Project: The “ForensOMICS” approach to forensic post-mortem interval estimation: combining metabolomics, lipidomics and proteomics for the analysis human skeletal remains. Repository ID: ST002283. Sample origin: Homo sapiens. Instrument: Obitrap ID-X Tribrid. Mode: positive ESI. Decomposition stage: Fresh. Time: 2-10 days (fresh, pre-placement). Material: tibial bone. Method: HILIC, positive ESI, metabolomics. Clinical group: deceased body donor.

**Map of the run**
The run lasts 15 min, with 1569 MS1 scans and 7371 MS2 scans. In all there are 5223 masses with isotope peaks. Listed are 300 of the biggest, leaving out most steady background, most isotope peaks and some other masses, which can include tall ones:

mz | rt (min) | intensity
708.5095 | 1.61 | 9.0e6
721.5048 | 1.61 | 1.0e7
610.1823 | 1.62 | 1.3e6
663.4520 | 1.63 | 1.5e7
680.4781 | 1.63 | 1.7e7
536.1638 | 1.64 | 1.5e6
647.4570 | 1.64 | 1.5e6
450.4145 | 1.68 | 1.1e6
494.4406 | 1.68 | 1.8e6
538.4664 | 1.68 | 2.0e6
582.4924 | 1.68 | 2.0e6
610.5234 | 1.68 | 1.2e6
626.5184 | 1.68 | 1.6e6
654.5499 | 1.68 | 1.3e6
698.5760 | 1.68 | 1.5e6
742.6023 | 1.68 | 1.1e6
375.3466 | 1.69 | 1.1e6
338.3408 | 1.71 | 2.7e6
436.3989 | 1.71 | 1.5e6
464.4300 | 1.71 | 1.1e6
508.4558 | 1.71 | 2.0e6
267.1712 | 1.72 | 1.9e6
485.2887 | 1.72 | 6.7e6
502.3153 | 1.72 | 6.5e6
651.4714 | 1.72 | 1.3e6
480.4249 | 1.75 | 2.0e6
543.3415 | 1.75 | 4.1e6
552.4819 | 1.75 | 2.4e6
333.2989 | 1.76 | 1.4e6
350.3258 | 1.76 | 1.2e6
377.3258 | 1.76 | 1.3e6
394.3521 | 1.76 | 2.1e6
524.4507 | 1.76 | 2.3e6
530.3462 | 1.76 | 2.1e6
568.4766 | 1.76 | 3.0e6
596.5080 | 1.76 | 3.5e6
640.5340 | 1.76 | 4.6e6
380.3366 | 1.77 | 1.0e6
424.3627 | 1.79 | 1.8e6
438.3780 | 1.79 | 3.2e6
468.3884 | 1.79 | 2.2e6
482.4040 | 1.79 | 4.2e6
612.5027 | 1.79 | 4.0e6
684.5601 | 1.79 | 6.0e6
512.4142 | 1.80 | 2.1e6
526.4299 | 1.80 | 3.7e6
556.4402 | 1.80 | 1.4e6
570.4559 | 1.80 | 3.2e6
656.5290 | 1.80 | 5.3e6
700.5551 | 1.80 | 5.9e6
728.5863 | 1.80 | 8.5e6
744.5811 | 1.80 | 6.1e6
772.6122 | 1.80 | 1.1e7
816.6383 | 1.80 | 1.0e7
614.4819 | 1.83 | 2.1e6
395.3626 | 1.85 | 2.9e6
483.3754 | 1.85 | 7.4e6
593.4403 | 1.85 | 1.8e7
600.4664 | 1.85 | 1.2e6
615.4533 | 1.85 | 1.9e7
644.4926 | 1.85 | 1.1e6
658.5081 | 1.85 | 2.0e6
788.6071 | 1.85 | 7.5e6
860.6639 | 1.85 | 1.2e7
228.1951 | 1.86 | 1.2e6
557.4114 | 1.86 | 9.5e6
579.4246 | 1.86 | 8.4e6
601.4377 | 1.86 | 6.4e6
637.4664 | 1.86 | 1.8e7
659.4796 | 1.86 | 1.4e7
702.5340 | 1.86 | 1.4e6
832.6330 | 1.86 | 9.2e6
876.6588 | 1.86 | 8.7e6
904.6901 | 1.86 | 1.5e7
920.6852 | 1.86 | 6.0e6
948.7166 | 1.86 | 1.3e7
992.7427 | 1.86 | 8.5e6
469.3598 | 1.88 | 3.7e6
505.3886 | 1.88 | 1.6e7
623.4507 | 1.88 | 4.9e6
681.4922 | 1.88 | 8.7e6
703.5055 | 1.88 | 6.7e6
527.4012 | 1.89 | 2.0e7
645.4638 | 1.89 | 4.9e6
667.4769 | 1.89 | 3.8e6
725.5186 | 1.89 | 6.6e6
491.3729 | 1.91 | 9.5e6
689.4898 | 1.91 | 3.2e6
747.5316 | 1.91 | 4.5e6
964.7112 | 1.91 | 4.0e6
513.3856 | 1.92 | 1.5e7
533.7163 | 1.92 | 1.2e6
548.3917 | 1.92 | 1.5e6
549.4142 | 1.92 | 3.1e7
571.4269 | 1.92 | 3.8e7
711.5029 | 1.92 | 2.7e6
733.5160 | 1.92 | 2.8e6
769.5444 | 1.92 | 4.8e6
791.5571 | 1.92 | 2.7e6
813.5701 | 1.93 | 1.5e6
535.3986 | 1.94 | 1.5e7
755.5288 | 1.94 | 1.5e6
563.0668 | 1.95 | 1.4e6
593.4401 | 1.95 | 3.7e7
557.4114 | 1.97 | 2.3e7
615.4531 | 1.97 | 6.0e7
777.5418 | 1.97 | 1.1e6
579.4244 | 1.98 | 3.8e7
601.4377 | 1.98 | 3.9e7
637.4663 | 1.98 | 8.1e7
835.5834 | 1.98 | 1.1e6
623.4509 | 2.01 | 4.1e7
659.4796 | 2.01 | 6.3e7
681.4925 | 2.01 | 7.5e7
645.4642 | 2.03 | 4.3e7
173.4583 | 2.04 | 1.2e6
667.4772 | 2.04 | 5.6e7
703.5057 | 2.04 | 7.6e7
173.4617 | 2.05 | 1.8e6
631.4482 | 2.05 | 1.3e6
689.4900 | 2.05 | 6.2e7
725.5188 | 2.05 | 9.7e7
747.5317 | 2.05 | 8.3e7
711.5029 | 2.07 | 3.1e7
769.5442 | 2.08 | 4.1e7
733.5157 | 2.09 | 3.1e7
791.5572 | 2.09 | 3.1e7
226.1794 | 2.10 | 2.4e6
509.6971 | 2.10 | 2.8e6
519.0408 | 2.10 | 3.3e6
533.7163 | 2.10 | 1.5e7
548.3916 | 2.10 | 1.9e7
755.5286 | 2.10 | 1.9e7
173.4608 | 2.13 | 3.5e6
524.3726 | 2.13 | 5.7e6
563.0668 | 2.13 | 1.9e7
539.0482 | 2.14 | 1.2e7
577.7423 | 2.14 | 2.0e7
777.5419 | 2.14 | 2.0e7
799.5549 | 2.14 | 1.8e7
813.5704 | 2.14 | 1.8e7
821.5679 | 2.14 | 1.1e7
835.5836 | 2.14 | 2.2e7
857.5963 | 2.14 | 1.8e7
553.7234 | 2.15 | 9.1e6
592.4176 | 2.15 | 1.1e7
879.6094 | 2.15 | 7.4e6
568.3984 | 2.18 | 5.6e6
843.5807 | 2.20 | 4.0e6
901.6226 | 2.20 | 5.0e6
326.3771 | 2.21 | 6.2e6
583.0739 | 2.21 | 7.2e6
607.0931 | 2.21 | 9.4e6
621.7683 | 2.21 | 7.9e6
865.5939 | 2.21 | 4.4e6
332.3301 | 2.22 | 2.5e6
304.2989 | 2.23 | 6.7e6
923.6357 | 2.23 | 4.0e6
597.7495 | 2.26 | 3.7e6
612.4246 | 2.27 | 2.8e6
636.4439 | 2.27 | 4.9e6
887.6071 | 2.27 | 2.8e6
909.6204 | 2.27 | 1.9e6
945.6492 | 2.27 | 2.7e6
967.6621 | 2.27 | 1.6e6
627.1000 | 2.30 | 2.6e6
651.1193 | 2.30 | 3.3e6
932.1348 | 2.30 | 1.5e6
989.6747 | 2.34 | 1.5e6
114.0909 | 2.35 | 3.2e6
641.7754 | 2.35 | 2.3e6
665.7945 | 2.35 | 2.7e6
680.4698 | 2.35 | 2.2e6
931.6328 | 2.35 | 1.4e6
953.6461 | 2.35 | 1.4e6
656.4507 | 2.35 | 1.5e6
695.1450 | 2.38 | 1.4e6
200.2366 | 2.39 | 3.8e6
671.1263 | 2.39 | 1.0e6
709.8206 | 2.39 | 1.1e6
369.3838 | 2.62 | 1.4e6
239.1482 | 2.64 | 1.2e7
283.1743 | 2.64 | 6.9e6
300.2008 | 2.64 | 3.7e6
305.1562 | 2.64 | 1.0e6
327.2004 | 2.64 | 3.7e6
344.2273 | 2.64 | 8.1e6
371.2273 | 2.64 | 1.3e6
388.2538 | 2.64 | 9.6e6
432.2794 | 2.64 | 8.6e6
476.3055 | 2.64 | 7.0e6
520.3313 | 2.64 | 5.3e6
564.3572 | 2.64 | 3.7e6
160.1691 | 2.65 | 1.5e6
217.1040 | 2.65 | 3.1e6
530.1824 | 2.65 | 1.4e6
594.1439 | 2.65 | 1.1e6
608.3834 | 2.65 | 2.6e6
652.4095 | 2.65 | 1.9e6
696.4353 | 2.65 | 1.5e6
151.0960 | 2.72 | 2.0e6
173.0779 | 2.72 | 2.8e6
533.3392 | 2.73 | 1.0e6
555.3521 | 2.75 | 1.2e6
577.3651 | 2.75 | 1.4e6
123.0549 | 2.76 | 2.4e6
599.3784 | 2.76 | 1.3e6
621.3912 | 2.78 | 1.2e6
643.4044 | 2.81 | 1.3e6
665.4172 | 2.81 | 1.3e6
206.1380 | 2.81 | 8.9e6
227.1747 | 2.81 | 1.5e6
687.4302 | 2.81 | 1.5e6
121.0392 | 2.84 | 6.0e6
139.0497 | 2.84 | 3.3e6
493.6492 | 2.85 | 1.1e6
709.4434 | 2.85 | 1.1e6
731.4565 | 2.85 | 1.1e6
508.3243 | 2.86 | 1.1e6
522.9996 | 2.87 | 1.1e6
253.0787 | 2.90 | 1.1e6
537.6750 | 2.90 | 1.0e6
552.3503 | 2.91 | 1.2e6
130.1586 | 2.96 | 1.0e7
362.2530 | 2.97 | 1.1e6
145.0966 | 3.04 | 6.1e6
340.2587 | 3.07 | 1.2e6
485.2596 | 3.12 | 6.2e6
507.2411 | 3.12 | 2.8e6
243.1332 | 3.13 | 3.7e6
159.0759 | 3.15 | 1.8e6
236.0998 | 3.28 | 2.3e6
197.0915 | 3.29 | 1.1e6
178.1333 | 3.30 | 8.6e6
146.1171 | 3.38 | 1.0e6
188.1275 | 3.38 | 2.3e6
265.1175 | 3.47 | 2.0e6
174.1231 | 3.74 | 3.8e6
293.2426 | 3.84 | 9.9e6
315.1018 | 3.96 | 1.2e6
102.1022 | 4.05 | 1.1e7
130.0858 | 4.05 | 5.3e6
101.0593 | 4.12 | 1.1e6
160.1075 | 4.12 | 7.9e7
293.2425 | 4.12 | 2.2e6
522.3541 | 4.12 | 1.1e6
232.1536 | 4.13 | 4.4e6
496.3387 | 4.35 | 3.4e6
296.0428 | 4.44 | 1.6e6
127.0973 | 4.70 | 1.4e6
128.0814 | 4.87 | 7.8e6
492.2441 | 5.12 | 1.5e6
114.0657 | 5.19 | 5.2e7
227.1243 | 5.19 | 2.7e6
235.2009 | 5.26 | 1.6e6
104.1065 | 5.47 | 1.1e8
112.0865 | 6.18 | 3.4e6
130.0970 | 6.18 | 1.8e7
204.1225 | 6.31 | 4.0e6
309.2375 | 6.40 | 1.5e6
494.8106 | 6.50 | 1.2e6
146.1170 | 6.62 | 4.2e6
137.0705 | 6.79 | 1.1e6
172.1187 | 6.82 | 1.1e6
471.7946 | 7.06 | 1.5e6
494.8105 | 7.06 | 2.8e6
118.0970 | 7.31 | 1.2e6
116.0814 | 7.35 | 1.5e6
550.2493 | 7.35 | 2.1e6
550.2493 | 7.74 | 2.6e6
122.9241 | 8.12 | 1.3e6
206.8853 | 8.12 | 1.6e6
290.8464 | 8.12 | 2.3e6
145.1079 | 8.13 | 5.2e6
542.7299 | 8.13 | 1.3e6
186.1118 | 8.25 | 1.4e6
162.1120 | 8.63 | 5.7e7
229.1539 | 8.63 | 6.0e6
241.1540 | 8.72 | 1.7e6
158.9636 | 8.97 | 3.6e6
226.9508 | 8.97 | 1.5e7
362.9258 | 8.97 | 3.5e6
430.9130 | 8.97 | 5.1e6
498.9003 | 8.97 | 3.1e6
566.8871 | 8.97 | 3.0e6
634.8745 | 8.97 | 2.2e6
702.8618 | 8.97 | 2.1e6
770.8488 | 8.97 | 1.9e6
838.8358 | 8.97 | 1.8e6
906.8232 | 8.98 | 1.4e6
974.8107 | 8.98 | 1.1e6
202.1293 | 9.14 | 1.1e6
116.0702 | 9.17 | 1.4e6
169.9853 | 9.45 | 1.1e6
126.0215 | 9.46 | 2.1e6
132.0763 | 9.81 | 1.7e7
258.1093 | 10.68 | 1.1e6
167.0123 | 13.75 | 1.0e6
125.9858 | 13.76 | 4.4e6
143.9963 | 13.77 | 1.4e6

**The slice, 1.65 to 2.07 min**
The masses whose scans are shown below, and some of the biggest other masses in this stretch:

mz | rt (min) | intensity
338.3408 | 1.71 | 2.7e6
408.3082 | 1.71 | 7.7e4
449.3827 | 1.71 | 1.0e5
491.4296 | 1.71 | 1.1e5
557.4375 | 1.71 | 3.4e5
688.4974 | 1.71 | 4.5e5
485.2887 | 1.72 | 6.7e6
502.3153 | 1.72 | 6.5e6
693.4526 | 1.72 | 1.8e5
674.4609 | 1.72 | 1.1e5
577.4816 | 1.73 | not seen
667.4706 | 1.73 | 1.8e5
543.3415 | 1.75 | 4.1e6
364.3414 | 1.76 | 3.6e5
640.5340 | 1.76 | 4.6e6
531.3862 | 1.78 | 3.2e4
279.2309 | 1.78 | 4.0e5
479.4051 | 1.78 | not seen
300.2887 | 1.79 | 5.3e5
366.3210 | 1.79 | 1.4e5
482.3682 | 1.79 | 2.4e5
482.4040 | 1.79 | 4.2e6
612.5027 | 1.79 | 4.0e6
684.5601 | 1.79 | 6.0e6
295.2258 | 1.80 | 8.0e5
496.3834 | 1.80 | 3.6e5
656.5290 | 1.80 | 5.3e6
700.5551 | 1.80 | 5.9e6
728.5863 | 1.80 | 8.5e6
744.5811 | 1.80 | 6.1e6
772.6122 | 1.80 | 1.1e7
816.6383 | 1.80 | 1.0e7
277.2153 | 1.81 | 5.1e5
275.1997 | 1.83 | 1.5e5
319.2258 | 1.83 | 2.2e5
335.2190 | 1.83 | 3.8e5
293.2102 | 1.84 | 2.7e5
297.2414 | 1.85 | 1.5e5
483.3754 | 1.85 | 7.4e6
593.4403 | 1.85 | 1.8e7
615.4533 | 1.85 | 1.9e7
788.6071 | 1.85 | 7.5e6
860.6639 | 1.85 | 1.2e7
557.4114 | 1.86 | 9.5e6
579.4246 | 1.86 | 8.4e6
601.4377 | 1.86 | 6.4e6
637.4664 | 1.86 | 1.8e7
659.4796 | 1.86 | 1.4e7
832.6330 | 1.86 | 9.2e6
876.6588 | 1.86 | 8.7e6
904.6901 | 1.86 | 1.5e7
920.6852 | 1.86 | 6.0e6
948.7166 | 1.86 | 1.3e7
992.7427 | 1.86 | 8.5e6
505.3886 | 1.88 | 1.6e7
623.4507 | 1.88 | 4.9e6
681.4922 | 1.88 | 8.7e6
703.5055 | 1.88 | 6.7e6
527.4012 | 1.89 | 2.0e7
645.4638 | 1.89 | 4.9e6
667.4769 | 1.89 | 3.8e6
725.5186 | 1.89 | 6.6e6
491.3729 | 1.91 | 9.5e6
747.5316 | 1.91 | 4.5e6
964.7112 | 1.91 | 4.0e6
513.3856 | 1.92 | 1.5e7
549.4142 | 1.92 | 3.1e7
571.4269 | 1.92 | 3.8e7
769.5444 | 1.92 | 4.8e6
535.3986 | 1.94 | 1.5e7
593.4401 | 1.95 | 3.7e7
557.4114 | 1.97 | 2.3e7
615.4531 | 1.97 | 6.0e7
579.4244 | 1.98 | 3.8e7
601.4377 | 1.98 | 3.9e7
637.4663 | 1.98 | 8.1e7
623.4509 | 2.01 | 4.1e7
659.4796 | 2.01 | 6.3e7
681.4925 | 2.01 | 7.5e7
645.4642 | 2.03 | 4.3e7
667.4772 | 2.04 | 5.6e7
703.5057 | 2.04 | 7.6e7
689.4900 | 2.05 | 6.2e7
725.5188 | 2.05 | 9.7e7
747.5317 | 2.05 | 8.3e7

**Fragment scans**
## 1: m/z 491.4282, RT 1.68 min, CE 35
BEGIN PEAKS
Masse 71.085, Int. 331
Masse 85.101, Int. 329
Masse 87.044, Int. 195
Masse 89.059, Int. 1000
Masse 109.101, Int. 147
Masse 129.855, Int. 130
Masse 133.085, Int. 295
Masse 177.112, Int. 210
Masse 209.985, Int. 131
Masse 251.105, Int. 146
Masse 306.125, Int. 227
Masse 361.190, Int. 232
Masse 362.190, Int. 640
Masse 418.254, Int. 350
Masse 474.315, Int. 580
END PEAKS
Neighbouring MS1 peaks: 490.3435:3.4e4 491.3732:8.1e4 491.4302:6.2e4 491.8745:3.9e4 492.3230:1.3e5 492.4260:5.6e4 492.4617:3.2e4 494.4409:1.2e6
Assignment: Tentatively 2-[2-[2-[2-(2-octadecoxyethoxy)ethoxy]ethoxy]ethoxy]ethanol, CCCCCCCCCCCCCCCCCCOCCOCCOCCOCCOCCO or a related isomer (C28H58O6, [M+H]+). The spectrum may be mixed.
Assigned peaks: m/z 71.085 C5H11+; m/z 85.101 C6H13+; m/z 87.044 C4H7O2+; m/z 109.101 C8H13+

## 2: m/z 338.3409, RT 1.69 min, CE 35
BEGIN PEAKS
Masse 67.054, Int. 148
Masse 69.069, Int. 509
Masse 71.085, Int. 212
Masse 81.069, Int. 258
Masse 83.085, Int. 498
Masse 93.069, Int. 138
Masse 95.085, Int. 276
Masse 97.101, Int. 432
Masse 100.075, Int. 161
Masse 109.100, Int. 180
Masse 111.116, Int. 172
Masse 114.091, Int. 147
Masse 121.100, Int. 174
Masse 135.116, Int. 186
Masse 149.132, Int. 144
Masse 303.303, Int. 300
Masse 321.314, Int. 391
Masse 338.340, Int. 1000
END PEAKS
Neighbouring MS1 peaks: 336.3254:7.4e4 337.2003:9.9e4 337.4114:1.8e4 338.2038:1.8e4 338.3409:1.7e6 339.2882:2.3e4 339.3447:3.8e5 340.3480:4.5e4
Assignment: C22H44NO+; most likely C22H43NO as [M+H]+. No structure assigned. Class: Fatty Acyls.
Assigned peaks: m/z 67.054 C5H7+; m/z 69.069 C5H9+; m/z 71.085 C5H11+; m/z 81.069 C6H9+; m/z 83.085 C6H11+; m/z 93.069 C7H9+; m/z 95.085 C7H11+; m/z 97.101 C7H13+; m/z 100.075 C5H10NO+; m/z 109.100 C8H13+; m/z 111.116 C8H15+; m/z 114.091 C6H12NO+; m/z 121.100 C9H13+; m/z 135.116 C10H15+; m/z 149.132 C11H17+; m/z 303.303 C22H39+ loss of H2O + NH3; m/z 321.314 C22H41O+ loss of NH3; m/z 338.340 C22H44NO+ (precursor)

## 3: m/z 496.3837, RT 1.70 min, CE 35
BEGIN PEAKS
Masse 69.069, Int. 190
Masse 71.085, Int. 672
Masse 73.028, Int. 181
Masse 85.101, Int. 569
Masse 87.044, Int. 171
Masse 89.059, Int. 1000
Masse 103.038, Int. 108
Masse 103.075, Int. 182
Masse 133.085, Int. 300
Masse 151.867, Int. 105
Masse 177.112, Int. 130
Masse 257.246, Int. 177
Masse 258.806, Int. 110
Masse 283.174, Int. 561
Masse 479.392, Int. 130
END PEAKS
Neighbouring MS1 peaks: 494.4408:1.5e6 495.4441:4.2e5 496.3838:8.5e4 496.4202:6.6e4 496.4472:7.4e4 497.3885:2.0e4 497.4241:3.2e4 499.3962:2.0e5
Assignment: C25H54NO8+; most likely C25H50O8 as [M+NH4]+. No structure assigned. The spectrum may be mixed.
Assigned peaks: m/z 69.069 C5H9+; m/z 71.085 C5H11+; m/z 73.028 C3H5O2+; m/z 85.101 C6H13+; m/z 87.044 C4H7O2+; m/z 89.059 C4H9O2+; m/z 103.038 C4H7O3+; m/z 103.075 C5H11O2+; m/z 133.085 C6H13O3+; m/z 177.112 C8H17O4+; m/z 257.246 C16H33O2+; m/z 283.174 C12H27O7+
Ranked candidates for C25H50O8 [M+NH4]+: CCCCCCCCCCCCC(=O)OCCOCCOCCOCCOCCOCCO (in silico): 0.16; CCCCCCCCCCCCOCCOCCOCCOCCOCCOCCC(=O)O: 0.07; none of these: 0.77

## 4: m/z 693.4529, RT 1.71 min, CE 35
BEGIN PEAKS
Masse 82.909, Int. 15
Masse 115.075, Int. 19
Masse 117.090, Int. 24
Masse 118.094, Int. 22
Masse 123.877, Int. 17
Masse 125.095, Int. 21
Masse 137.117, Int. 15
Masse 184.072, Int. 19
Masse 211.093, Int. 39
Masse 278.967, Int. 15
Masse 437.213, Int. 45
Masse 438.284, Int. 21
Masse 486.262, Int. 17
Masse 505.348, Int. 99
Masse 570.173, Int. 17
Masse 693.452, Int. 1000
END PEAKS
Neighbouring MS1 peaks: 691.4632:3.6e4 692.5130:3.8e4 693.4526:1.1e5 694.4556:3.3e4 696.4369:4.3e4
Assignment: Tentative composition C37H66NaO10+.
Assigned peaks: m/z 115.075 C6H11O2+; m/z 117.090 C6H13O2+; m/z 125.095 C8H13O+; m/z 211.093 C9H16NaO4+; m/z 437.213 C21H34NaO8+; m/z 505.348 C28H50NaO6+; m/z 693.452 C37H66NaO10+ (precursor)

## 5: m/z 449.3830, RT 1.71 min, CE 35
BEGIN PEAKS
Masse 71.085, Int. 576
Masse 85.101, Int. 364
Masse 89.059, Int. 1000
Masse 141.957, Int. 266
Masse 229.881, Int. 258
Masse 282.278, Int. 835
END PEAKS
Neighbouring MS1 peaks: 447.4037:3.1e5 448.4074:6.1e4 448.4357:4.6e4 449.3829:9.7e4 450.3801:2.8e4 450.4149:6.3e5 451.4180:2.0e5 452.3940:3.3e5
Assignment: Tentative composition C25H53O6+.
Assigned peaks: m/z 71.085 C5H11+; m/z 85.101 C6H13+
Ranked candidates for C25H52O6 [M+H]+: CCCCCCCCCCCCCCCOCCOCCOCCOCCOCCO: 0.35; CC(C)CCCC(C)CCCC(C)CCOCCOCCOCCOCCOCCO: 0.03; none of these: 0.62

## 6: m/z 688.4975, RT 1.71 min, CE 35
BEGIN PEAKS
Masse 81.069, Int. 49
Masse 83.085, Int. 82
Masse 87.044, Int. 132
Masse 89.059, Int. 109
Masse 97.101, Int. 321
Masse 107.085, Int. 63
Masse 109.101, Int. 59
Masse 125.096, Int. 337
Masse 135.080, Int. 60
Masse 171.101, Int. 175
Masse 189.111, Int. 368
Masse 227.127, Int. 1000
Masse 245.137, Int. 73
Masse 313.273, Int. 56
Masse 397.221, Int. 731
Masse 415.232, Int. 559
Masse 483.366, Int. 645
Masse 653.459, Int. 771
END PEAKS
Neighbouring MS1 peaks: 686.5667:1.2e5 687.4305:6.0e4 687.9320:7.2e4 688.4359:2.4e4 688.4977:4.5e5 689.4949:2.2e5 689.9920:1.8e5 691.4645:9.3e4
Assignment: Tentative composition C37H70NO10+.
Assigned peaks: m/z 81.069 C6H9+; m/z 83.085 C6H11+; m/z 87.044 C4H7O2+; m/z 97.101 C7H13+; m/z 107.085 C8H11+; m/z 109.101 C8H13+; m/z 125.096 C8H13O+; m/z 135.080 C9H11O+; m/z 171.101 C9H15O3+; m/z 189.111 C9H17O4+; m/z 227.127 C12H19O4+; m/z 245.137 C12H21O5+; m/z 313.273 C19H37O3+; m/z 415.232 C21H35O8+; m/z 483.366 C28H51O6+; m/z 653.459 C37H65O9+ loss of H2O + NH3

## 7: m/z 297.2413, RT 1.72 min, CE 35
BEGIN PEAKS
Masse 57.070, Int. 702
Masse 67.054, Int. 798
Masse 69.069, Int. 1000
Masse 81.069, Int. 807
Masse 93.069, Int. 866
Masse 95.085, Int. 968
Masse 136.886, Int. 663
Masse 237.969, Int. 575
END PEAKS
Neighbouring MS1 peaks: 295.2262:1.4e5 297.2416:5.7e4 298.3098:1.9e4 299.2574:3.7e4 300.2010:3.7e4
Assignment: C18H33O3+; most likely C18H32O3 as [M+H]+. No structure assigned.
Assigned peaks: m/z 57.070 C4H9+; m/z 67.054 C5H7+; m/z 69.069 C5H9+; m/z 81.069 C6H9+; m/z 93.069 C7H9+; m/z 95.085 C7H11+
Ranked candidates for C18H32O3 [M+H]+: 8-(3-octyloxiren-2-yl)octanoic acid, CCCCCCCCC1=C(CCCCCCCC(=O)O)O1: 0.05; none of these: 0.95

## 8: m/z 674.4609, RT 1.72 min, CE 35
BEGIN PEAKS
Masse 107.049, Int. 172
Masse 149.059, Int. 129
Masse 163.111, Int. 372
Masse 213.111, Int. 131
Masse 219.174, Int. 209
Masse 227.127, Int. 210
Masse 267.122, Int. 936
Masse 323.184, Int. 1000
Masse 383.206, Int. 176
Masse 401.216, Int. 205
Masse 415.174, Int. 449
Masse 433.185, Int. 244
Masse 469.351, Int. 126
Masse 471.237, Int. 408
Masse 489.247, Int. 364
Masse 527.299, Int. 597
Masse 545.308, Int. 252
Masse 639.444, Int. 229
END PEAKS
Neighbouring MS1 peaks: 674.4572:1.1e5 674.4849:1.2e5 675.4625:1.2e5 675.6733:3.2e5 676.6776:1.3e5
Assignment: Unassigned. The spectrum may be mixed.

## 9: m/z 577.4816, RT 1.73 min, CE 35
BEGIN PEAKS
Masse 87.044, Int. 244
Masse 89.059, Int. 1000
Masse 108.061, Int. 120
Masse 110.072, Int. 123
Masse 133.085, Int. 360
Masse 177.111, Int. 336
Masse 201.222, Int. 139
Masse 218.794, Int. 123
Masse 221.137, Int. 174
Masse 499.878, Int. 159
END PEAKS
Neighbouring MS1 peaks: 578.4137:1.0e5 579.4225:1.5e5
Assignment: Tentative composition C36H65O5+. A better scan would help confirm this.
Assigned peaks: m/z 87.044 C4H7O2+

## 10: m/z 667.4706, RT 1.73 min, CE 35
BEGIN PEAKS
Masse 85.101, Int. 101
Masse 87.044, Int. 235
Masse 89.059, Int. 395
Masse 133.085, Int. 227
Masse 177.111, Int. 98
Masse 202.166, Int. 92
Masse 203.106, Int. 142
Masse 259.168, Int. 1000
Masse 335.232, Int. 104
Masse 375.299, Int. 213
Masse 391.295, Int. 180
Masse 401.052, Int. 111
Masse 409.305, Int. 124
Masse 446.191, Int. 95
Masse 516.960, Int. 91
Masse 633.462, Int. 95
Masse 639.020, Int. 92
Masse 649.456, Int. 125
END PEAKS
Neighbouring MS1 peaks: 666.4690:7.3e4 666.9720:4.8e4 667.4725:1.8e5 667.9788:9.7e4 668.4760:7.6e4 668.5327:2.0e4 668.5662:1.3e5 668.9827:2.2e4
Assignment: Unknown.

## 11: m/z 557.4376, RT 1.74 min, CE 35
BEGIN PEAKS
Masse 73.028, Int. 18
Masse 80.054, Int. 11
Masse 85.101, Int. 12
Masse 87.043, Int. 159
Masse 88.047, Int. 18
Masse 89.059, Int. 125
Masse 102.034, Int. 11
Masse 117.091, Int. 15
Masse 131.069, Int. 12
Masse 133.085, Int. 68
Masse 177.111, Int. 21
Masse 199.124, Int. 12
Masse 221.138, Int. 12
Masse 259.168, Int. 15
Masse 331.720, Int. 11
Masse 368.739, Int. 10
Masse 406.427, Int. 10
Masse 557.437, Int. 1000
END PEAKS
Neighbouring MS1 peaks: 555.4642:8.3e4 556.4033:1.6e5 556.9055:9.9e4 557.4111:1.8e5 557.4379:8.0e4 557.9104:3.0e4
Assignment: Tentative formulas, best first: C32H61O7+ 0.19. The spectrum may be mixed.

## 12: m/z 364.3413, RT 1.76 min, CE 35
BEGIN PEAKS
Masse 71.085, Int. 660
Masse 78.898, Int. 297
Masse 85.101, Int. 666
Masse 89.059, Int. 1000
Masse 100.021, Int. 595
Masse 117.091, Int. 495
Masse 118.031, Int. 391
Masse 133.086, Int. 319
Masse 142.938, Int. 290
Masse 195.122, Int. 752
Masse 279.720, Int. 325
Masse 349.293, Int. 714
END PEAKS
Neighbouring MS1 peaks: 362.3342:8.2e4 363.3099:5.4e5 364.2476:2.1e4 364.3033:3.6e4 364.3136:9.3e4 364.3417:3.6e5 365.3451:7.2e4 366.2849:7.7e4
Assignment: Tentative composition C20H46NO4+. Another ion of the same compound would help confirm this. Some main peaks are unassigned, so the spectrum may be mixed.

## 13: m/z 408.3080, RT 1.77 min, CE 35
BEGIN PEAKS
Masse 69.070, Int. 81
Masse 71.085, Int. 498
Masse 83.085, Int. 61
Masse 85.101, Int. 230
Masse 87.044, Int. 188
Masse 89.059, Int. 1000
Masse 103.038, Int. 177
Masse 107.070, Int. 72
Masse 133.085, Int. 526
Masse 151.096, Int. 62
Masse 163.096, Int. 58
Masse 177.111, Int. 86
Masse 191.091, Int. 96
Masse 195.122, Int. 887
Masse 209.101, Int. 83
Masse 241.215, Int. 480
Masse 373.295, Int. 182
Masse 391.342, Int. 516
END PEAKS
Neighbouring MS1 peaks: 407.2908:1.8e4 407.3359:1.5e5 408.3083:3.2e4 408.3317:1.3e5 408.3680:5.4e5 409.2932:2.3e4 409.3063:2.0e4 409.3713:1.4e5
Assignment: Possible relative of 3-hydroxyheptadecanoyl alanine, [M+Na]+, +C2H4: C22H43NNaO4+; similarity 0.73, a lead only. The spectrum may be mixed.

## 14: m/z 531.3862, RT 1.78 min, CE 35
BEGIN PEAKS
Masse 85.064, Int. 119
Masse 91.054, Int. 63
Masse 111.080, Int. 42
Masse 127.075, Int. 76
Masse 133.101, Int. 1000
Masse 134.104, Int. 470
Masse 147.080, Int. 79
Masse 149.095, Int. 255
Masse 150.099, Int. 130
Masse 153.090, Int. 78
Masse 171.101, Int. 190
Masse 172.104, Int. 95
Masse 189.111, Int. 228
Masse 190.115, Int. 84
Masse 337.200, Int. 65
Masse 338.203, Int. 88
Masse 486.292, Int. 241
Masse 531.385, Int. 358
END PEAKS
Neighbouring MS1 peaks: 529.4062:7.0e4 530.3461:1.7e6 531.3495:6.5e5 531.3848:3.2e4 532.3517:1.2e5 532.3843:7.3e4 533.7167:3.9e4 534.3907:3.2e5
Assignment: No confident match or formula. The spectrum may be mixed.

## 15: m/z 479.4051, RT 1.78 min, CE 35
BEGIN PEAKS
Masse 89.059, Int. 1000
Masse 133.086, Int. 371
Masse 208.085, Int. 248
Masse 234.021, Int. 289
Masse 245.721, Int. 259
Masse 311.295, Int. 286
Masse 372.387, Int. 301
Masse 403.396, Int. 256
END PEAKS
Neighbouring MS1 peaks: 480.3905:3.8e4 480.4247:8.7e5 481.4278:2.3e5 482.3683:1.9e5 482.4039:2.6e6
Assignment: Unassigned.

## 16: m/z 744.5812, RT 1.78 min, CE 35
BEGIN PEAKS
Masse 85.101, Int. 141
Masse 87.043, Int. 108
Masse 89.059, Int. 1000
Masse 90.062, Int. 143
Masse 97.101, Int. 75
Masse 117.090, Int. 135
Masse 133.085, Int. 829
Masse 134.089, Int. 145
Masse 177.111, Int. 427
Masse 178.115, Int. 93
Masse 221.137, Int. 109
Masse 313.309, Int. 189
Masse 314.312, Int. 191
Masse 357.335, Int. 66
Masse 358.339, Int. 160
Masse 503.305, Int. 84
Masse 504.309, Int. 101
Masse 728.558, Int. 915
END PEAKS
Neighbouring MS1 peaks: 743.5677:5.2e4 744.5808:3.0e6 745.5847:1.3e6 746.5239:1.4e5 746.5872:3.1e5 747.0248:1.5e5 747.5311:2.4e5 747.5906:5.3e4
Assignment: Tentatively CCCCCCCCCCCCCCCCOCCOCCOCCOCCOCCOCCOCCOCCOCCOCCOCCO or a related isomer (C38H78O12, [M+NH4]+). Class: Organooxygen compounds.
Assigned peaks: m/z 85.101 C6H13+; m/z 87.043 C4H7O2+; m/z 89.059 C4H9O2+; m/z 97.101 C7H13+; m/z 117.090 C6H13O2+; m/z 133.085 C6H13O3+; m/z 177.111 C8H17O4+; m/z 221.137 C10H21O5+; m/z 313.309 C20H41O2+; m/z 357.335 C22H45O3+; m/z 503.305 C22H47O12+
Ranked candidates for C38H78O12 [M+NH4]+: CCCCCCCCCCCCCCCCOCCOCCOCCOCCOCCOCCOCCOCCOCCOCCOCCO: 0.30; none of these: 0.70

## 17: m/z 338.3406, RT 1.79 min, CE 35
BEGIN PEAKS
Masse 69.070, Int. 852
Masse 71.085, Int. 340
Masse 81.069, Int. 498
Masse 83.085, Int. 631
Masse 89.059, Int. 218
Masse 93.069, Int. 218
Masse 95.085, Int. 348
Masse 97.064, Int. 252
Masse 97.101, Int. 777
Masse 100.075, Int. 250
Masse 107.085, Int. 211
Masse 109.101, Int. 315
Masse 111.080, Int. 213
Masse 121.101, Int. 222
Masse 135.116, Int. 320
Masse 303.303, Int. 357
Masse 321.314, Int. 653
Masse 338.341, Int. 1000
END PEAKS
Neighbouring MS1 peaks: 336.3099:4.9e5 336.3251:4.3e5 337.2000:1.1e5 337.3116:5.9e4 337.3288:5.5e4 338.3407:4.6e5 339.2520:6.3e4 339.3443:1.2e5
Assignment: Tentative: FA 22:1 amide (C22H43NO, [M+H]+). Class: fatty acid amide.
Assigned peaks: m/z 69.070 C5H9+; m/z 71.085 C5H11+; m/z 81.069 C6H9+; m/z 83.085 C6H11+; m/z 93.069 C7H9+; m/z 95.085 C7H11+; m/z 97.064 C6H9O+; m/z 97.101 C7H13+; m/z 100.075 C5H10NO+; m/z 107.085 C8H11+; m/z 109.101 C8H13+; m/z 111.080 C7H11O+; m/z 121.101 C9H13+; m/z 135.116 C10H15+; m/z 303.303 C22H39+ loss of H2O + NH3; m/z 321.314 C22H41O+ loss of NH3; m/z 338.341 C22H44NO+ (precursor)

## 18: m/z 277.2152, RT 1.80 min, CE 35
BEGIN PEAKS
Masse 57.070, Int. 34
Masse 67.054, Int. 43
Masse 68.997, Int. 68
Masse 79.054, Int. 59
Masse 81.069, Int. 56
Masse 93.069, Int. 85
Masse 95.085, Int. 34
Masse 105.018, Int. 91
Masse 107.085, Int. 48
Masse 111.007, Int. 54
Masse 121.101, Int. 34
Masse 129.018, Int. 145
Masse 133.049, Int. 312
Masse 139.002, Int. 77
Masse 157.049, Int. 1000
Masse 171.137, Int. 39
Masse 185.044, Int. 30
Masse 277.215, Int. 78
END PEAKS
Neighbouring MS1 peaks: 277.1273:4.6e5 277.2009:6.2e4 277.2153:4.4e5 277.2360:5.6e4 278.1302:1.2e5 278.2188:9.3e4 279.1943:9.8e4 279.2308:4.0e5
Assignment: Composition C18H29O2+; not identified further. A better scan would help confirm this. Some main peaks are unassigned, so the spectrum may be mixed. The spectrum may be mixed.

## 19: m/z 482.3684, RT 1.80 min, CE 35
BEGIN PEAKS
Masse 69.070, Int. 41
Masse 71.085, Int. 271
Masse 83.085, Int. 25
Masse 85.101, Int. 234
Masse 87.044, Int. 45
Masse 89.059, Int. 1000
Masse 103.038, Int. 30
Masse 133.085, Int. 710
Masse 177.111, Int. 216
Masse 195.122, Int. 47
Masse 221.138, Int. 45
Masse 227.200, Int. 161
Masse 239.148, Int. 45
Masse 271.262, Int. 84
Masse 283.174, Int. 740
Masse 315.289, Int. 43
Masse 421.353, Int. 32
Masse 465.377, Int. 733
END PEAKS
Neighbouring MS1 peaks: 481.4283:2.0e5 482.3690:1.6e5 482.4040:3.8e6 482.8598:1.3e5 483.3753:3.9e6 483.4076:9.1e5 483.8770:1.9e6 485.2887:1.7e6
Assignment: Unassigned. The spectrum may be mixed.

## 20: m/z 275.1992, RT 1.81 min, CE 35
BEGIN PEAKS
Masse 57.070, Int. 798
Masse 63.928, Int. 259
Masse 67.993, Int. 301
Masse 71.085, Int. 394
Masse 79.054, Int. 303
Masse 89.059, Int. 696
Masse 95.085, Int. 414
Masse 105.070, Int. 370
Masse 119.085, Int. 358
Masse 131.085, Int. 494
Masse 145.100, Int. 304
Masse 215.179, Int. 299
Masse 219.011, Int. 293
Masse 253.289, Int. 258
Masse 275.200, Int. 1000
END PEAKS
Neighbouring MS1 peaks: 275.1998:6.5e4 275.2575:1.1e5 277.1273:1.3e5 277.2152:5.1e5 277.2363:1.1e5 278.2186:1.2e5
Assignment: C18H27O2+; most likely C18H26O2 as [M+H]+. No structure assigned. The spectrum may be mixed.
Assigned peaks: m/z 57.070 C4H9+; m/z 71.085 C5H11+; m/z 79.054 C6H7+; m/z 95.085 C7H11+; m/z 105.070 C8H9+; m/z 119.085 C9H11+; m/z 131.085 C10H11+; m/z 145.100 C11H13+; m/z 215.179 C16H23+ loss of C2H4O2; m/z 275.200 C18H27O2+ (precursor)
Ranked candidates for C18H26O2 [M+H]+: CC=CC=CC#CC=CCCCCCCCOC(C)=O (in silico): 0.11; none of these: 0.89

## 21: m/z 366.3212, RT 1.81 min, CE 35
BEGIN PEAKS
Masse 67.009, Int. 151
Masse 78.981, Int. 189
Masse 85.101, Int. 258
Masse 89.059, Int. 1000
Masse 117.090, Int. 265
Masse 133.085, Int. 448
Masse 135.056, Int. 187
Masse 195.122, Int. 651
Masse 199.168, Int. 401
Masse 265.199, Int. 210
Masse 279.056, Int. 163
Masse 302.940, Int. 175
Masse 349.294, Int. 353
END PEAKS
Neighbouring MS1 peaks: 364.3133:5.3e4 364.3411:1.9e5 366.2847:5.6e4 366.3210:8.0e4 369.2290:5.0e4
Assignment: Tentative composition C19H44NO5+. A better scan would help confirm this.
Assigned peaks: m/z 85.101 C6H13+; m/z 117.090 C6H13O2+; m/z 195.122 C8H19O5+; m/z 199.168 C12H23O2+; m/z 265.199 C13H29O5+; m/z 349.294 C19H41O5+ loss of NH3

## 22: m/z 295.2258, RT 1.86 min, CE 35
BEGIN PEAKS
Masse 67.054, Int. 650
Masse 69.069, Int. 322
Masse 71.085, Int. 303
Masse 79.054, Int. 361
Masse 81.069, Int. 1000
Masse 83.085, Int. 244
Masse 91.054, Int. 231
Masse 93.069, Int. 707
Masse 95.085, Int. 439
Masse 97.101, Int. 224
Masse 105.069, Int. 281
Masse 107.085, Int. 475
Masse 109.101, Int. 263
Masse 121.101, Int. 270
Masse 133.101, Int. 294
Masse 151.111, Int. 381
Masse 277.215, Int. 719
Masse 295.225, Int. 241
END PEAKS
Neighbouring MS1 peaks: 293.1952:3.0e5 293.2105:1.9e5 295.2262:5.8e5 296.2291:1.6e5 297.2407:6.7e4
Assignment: Composition C18H31O3+; not identified further. Class: Fatty Acyls.
Assigned peaks: m/z 67.054 C5H7+; m/z 69.069 C5H9+; m/z 71.085 C5H11+; m/z 79.054 C6H7+; m/z 81.069 C6H9+; m/z 83.085 C6H11+; m/z 91.054 C7H7+; m/z 93.069 C7H9+; m/z 95.085 C7H11+; m/z 97.101 C7H13+; m/z 105.069 C8H9+; m/z 107.085 C8H11+; m/z 109.101 C8H13+; m/z 121.101 C9H13+; m/z 133.101 C10H13+; m/z 151.111 C10H15O+; m/z 277.215 C18H29O2+ loss of H2O; m/z 295.225 C18H31O3+ (precursor)

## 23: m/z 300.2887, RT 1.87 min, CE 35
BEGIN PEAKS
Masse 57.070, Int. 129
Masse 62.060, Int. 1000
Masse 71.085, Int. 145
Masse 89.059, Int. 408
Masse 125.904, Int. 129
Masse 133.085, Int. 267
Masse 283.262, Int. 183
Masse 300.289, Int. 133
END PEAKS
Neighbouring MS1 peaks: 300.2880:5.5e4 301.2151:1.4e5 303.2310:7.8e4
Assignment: N-acylethanolamine; NAE 16:0; C18H37NO2; [M+H]+. Branching and the place of the chain on the backbone are not determined.
Assigned peaks: m/z 57.070 C4H9+; m/z 62.060 C2H8NO+; m/z 71.085 C5H11+; m/z 283.262 C18H35O2+ loss of NH3; m/z 300.289 C18H38NO2+ (precursor)

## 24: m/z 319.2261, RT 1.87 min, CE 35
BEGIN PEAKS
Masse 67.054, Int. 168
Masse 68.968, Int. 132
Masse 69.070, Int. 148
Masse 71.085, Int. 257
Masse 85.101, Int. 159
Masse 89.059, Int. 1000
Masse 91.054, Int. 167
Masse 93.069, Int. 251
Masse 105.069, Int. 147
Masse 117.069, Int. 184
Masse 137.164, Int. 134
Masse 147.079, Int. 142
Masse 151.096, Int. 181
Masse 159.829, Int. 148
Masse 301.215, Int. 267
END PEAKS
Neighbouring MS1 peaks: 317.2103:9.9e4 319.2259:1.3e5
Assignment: Composition C20H31O3+; not identified further.
Assigned peaks: m/z 67.054 C5H7+; m/z 69.070 C5H9+; m/z 71.085 C5H11+; m/z 85.101 C6H13+; m/z 91.054 C7H7+; m/z 93.069 C7H9+; m/z 105.069 C8H9+; m/z 117.069 C9H9+; m/z 147.079 C10H11O+; m/z 301.215 C20H29O2+ loss of H2O

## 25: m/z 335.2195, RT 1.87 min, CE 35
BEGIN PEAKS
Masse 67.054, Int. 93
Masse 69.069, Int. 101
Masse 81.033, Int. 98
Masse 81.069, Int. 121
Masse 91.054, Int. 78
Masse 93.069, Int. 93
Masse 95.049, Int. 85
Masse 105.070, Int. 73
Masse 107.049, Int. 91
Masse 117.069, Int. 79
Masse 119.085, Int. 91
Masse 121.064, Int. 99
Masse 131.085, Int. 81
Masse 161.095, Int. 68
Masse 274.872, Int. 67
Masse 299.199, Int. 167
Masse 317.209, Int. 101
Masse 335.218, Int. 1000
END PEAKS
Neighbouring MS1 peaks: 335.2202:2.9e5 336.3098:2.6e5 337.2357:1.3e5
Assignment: Tentative composition C20H31O4+. Another ion of the same compound would help confirm this.
Assigned peaks: m/z 67.054 C5H7+; m/z 69.069 C5H9+; m/z 81.033 C5H5O+; m/z 81.069 C6H9+; m/z 91.054 C7H7+; m/z 93.069 C7H9+; m/z 95.049 C6H7O+; m/z 105.070 C8H9+; m/z 107.049 C7H7O+; m/z 117.069 C9H9+; m/z 119.085 C9H11+; m/z 121.064 C8H9O+; m/z 131.085 C10H11+; m/z 161.095 C11H13O+; m/z 299.199 C20H27O2+ loss of 2 H2O; m/z 317.209 C20H29O3+ loss of H2O; m/z 335.218 C20H31O4+ (precursor)

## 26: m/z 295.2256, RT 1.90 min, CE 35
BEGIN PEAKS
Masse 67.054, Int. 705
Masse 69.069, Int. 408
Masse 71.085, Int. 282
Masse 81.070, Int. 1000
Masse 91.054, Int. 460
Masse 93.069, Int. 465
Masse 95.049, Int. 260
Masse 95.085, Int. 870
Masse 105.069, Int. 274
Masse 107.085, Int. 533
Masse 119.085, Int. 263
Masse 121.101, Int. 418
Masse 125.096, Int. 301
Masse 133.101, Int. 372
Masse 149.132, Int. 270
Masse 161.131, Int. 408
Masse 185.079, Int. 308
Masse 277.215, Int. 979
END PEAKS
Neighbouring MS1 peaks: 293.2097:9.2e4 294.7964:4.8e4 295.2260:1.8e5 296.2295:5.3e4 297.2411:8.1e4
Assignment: Composition C18H31O3+; not identified further.
Assigned peaks: m/z 67.054 C5H7+; m/z 69.069 C5H9+; m/z 71.085 C5H11+; m/z 81.070 C6H9+; m/z 91.054 C7H7+; m/z 93.069 C7H9+; m/z 95.049 C6H7O+; m/z 95.085 C7H11+; m/z 105.069 C8H9+; m/z 107.085 C8H11+; m/z 119.085 C9H11+; m/z 121.101 C9H13+; m/z 125.096 C8H13O+; m/z 133.101 C10H13+; m/z 149.132 C11H17+; m/z 161.131 C12H17+; m/z 277.215 C18H29O2+ loss of H2O

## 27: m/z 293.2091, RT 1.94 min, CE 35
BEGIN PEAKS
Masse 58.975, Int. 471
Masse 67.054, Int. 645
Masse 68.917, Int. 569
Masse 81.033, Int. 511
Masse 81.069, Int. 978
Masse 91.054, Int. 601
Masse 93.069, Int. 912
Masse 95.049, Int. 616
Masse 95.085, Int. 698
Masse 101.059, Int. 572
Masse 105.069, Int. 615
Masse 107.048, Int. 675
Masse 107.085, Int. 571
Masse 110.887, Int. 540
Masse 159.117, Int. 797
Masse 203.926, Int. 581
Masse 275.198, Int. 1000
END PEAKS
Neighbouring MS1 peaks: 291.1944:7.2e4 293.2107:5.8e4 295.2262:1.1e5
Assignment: Composition C18H29O3+; not identified further. A better scan would help confirm this.
Assigned peaks: m/z 67.054 C5H7+; m/z 81.033 C5H5O+; m/z 81.069 C6H9+; m/z 91.054 C7H7+; m/z 93.069 C7H9+; m/z 95.049 C6H7O+; m/z 95.085 C7H11+; m/z 101.059 C5H9O2+; m/z 105.069 C8H9+; m/z 107.048 C7H7O+; m/z 107.085 C8H11+; m/z 159.117 C12H15+; m/z 275.198 C18H27O2+ loss of H2O

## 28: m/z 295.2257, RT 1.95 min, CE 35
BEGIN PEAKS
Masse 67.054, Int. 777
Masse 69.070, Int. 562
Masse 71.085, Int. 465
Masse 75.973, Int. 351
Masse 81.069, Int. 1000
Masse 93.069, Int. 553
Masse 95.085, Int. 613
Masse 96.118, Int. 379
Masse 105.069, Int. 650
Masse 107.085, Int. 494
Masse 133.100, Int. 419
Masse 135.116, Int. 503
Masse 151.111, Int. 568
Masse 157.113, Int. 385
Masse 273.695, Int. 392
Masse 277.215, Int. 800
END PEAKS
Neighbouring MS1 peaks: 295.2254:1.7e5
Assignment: Composition C18H31O3+; not identified further.
Assigned peaks: m/z 67.054 C5H7+; m/z 69.070 C5H9+; m/z 71.085 C5H11+; m/z 81.069 C6H9+; m/z 93.069 C7H9+; m/z 95.085 C7H11+; m/z 105.069 C8H9+; m/z 107.085 C8H11+; m/z 133.100 C10H13+; m/z 135.116 C10H15+; m/z 151.111 C10H15O+; m/z 277.215 C18H29O2+ loss of H2O

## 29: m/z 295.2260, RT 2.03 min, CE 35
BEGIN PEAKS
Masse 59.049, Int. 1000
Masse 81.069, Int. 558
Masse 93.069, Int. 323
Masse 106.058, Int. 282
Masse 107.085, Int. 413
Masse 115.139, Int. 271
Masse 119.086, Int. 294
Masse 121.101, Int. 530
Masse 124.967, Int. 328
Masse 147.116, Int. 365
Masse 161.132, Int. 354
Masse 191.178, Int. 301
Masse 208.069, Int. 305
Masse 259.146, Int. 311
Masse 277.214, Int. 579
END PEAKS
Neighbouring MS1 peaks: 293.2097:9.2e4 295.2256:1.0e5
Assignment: Composition C18H31O3+; not identified further.
Assigned peaks: m/z 59.049 C3H7O+; m/z 81.069 C6H9+; m/z 93.069 C7H9+; m/z 107.085 C8H11+; m/z 119.086 C9H11+; m/z 121.101 C9H13+; m/z 147.116 C11H15+; m/z 161.132 C12H17+; m/z 191.178 C14H23+
Ranked candidates for C18H30O3 [M+H]+: CC1(C)OC2CC3C(C)(C)CCCC3(C)C(C=O)C2(C)O1: 0.09; COC(=O)C1(C)CCCC2(C)C3CCC(C)(O)C3CCC12: 0.05; COC(=O)C1(C)CCCC2(C)C3CCCOC3(C)CCC12: 0.05; none of these: 0.81

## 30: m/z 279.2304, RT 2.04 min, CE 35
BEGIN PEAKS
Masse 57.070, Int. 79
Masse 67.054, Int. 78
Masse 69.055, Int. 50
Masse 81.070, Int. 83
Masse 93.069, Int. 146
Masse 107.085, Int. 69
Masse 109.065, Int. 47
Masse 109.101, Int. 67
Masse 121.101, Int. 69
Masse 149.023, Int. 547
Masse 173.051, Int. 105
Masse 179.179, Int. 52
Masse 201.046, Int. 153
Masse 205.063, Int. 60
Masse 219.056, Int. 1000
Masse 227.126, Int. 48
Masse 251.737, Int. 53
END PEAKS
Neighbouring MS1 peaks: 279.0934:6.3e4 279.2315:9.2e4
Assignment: Composition C18H31O2+; not identified further. A better scan would help confirm this. Some main peaks are unassigned, so the spectrum may be mixed.

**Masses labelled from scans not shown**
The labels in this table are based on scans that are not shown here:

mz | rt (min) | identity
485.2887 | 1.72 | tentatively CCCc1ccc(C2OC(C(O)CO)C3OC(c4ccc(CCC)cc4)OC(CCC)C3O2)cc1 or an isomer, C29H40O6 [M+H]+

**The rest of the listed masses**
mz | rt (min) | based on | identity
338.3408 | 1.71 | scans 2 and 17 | tentatively FA 22:1 amide or an isomer, C22H43NO [M+H]+, usually a lab contaminant
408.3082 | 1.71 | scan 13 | no label
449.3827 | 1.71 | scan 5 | tentatively C25H53O6+
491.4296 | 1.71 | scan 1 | tentatively 2-[2-[2-[2-(2-octadecoxyethoxy)ethoxy]ethoxy]ethoxy]ethanol or an isomer, C28H58O6 [M+H]+ (the spectrum may be mixed), usually a lab contaminant
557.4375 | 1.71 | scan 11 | no label
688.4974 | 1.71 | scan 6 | tentatively C37H70NO10+
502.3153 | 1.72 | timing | probably [M+NH4]+ of the molecule that gives 485.2887 (C29H40O6)
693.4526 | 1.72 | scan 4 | tentatively C37H66NaO10+
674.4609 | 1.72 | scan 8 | no label
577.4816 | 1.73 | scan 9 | tentatively C36H65O5+ (not in the survey scan, so doubtful)
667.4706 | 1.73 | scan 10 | no label
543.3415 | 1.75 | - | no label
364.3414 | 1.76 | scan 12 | tentatively C20H46NO4+ (the spectrum may be mixed), in a PEG-type series, so probably a contaminant
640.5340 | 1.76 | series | likely an ethoxylated polymer, one of a series with steps of C2H4O
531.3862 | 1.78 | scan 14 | no label
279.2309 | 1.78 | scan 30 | probably C18H31O2+ (the spectrum may be mixed)
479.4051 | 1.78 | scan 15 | no label
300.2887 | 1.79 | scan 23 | NAE 16:0, C18H37NO2 [M+H]+
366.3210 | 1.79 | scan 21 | tentatively C19H44NO5+
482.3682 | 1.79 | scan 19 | no label
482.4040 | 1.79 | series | likely an ethoxylated polymer, one of a series with steps of C2H4O
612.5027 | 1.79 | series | likely an ethoxylated polymer, one of a series with steps of C2H4O
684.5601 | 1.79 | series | likely an ethoxylated polymer, one of a series with steps of C2H4O
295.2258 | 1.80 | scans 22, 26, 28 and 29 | C18H31O3+
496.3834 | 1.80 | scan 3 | probably C25H50O8 [M+NH4]+ (the spectrum may be mixed), in a PEG-type series, so probably a contaminant
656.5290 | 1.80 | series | likely an ethoxylated polymer, one of a series with steps of C2H4O
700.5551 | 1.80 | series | likely an ethoxylated polymer, one of a series with steps of C2H4O
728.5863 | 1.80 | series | likely an ethoxylated polymer, one of a series with steps of C2H4O
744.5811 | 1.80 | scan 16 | tentatively CCCCCCCCCCCCCCCCOCCOCCOCCOCCOCCOCCOCCOCCOCCOCCOCCO or an isomer, C38H78O12 [M+NH4]+, usually a lab contaminant
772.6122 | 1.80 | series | likely an ethoxylated polymer, one of a series with steps of C2H4O
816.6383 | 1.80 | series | likely an ethoxylated polymer, one of a series with steps of C2H4O
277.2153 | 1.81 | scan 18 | probably C18H29O2+ (the spectrum may be mixed)
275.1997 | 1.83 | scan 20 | probably C18H26O2 [M+H]+ (the spectrum may be mixed)
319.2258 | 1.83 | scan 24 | C20H31O3+
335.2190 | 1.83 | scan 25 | tentatively C20H31O4+
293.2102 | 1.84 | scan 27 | probably C18H29O3+
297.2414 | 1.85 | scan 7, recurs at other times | probably C18H32O3 [M+H]+ (perhaps background, or a peak's tail)
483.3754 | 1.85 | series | likely an ethoxylated polymer, one of a series with steps of C2H4O
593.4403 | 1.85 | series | likely an ethoxylated polymer, one of a series with steps of C2H4O
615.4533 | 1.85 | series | likely an ethoxylated polymer, one of a series with steps of C2H4O
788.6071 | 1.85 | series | likely an ethoxylated polymer, one of a series with steps of C2H4O
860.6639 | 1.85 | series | likely an ethoxylated polymer, one of a series with steps of C2H4O
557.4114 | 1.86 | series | likely an ethoxylated polymer, one of a series with steps of C2H4O
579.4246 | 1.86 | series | likely an ethoxylated polymer, one of a series with steps of C2H4O
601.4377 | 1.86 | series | likely an ethoxylated polymer, one of a series with steps of C2H4O
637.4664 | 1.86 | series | likely an ethoxylated polymer, one of a series with steps of C2H4O
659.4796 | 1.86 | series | likely an ethoxylated polymer, one of a series with steps of C2H4O
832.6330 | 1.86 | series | likely an ethoxylated polymer, one of a series with steps of C2H4O
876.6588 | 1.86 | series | likely an ethoxylated polymer, one of a series with steps of C2H4O
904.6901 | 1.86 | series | likely an ethoxylated polymer, one of a series with steps of C2H4O
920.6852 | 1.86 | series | likely an ethoxylated polymer, one of a series with steps of C2H4O
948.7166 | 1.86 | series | likely an ethoxylated polymer, one of a series with steps of C2H4O
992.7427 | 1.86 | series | likely an ethoxylated polymer, one of a series with steps of C2H4O
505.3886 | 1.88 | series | likely an ethoxylated polymer, one of a series with steps of C2H4O
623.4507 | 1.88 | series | likely an ethoxylated polymer, one of a series with steps of C2H4O
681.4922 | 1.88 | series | likely an ethoxylated polymer, one of a series with steps of C2H4O
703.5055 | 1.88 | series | likely an ethoxylated polymer, one of a series with steps of C2H4O
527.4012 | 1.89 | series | likely an ethoxylated polymer, one of a series with steps of C2H4O
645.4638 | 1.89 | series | likely an ethoxylated polymer, one of a series with steps of C2H4O
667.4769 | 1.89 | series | likely an ethoxylated polymer, one of a series with steps of C2H4O
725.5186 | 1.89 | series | likely an ethoxylated polymer, one of a series with steps of C2H4O
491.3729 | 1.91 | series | likely an ethoxylated polymer, one of a series with steps of C2H4O
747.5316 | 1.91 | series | likely an ethoxylated polymer, one of a series with steps of C2H4O
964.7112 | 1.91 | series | likely an ethoxylated polymer, one of a series with steps of C2H4O
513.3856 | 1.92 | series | likely an ethoxylated polymer, one of a series with steps of C2H4O
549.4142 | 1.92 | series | likely an ethoxylated polymer, one of a series with steps of C2H4O
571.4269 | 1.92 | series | likely an ethoxylated polymer, one of a series with steps of C2H4O
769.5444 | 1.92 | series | likely an ethoxylated polymer, one of a series with steps of C2H4O
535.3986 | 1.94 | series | likely an ethoxylated polymer, one of a series with steps of C2H4O
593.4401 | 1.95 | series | likely an ethoxylated polymer, one of a series with steps of C2H4O
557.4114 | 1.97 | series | likely an ethoxylated polymer, one of a series with steps of C2H4O
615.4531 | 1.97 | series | likely an ethoxylated polymer, one of a series with steps of C2H4O
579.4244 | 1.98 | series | likely an ethoxylated polymer, one of a series with steps of C2H4O
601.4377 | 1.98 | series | likely an ethoxylated polymer, one of a series with steps of C2H4O
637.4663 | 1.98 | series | likely an ethoxylated polymer, one of a series with steps of C2H4O
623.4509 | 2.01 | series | likely an ethoxylated polymer, one of a series with steps of C2H4O
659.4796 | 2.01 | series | likely an ethoxylated polymer, one of a series with steps of C2H4O
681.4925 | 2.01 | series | likely an ethoxylated polymer, one of a series with steps of C2H4O
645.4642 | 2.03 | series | likely an ethoxylated polymer, one of a series with steps of C2H4O
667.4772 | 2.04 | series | likely an ethoxylated polymer, one of a series with steps of C2H4O
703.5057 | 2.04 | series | likely an ethoxylated polymer, one of a series with steps of C2H4O
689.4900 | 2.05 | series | likely an ethoxylated polymer, one of a series with steps of C2H4O
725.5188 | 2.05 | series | likely an ethoxylated polymer, one of a series with steps of C2H4O
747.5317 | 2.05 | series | likely an ethoxylated polymer, one of a series with steps of C2H4O

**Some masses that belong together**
- At 1.72 min, 2 masses probably come from one molecule, tentatively CCCc1ccc(C2OC(C(O)CO)C3OC(c4ccc(CCC)cc4)OC(CCC)C3O2)cc1 or an isomer (C29H40O6): 485.2887 [M+H]+ and 502.3153 [M+NH4]+.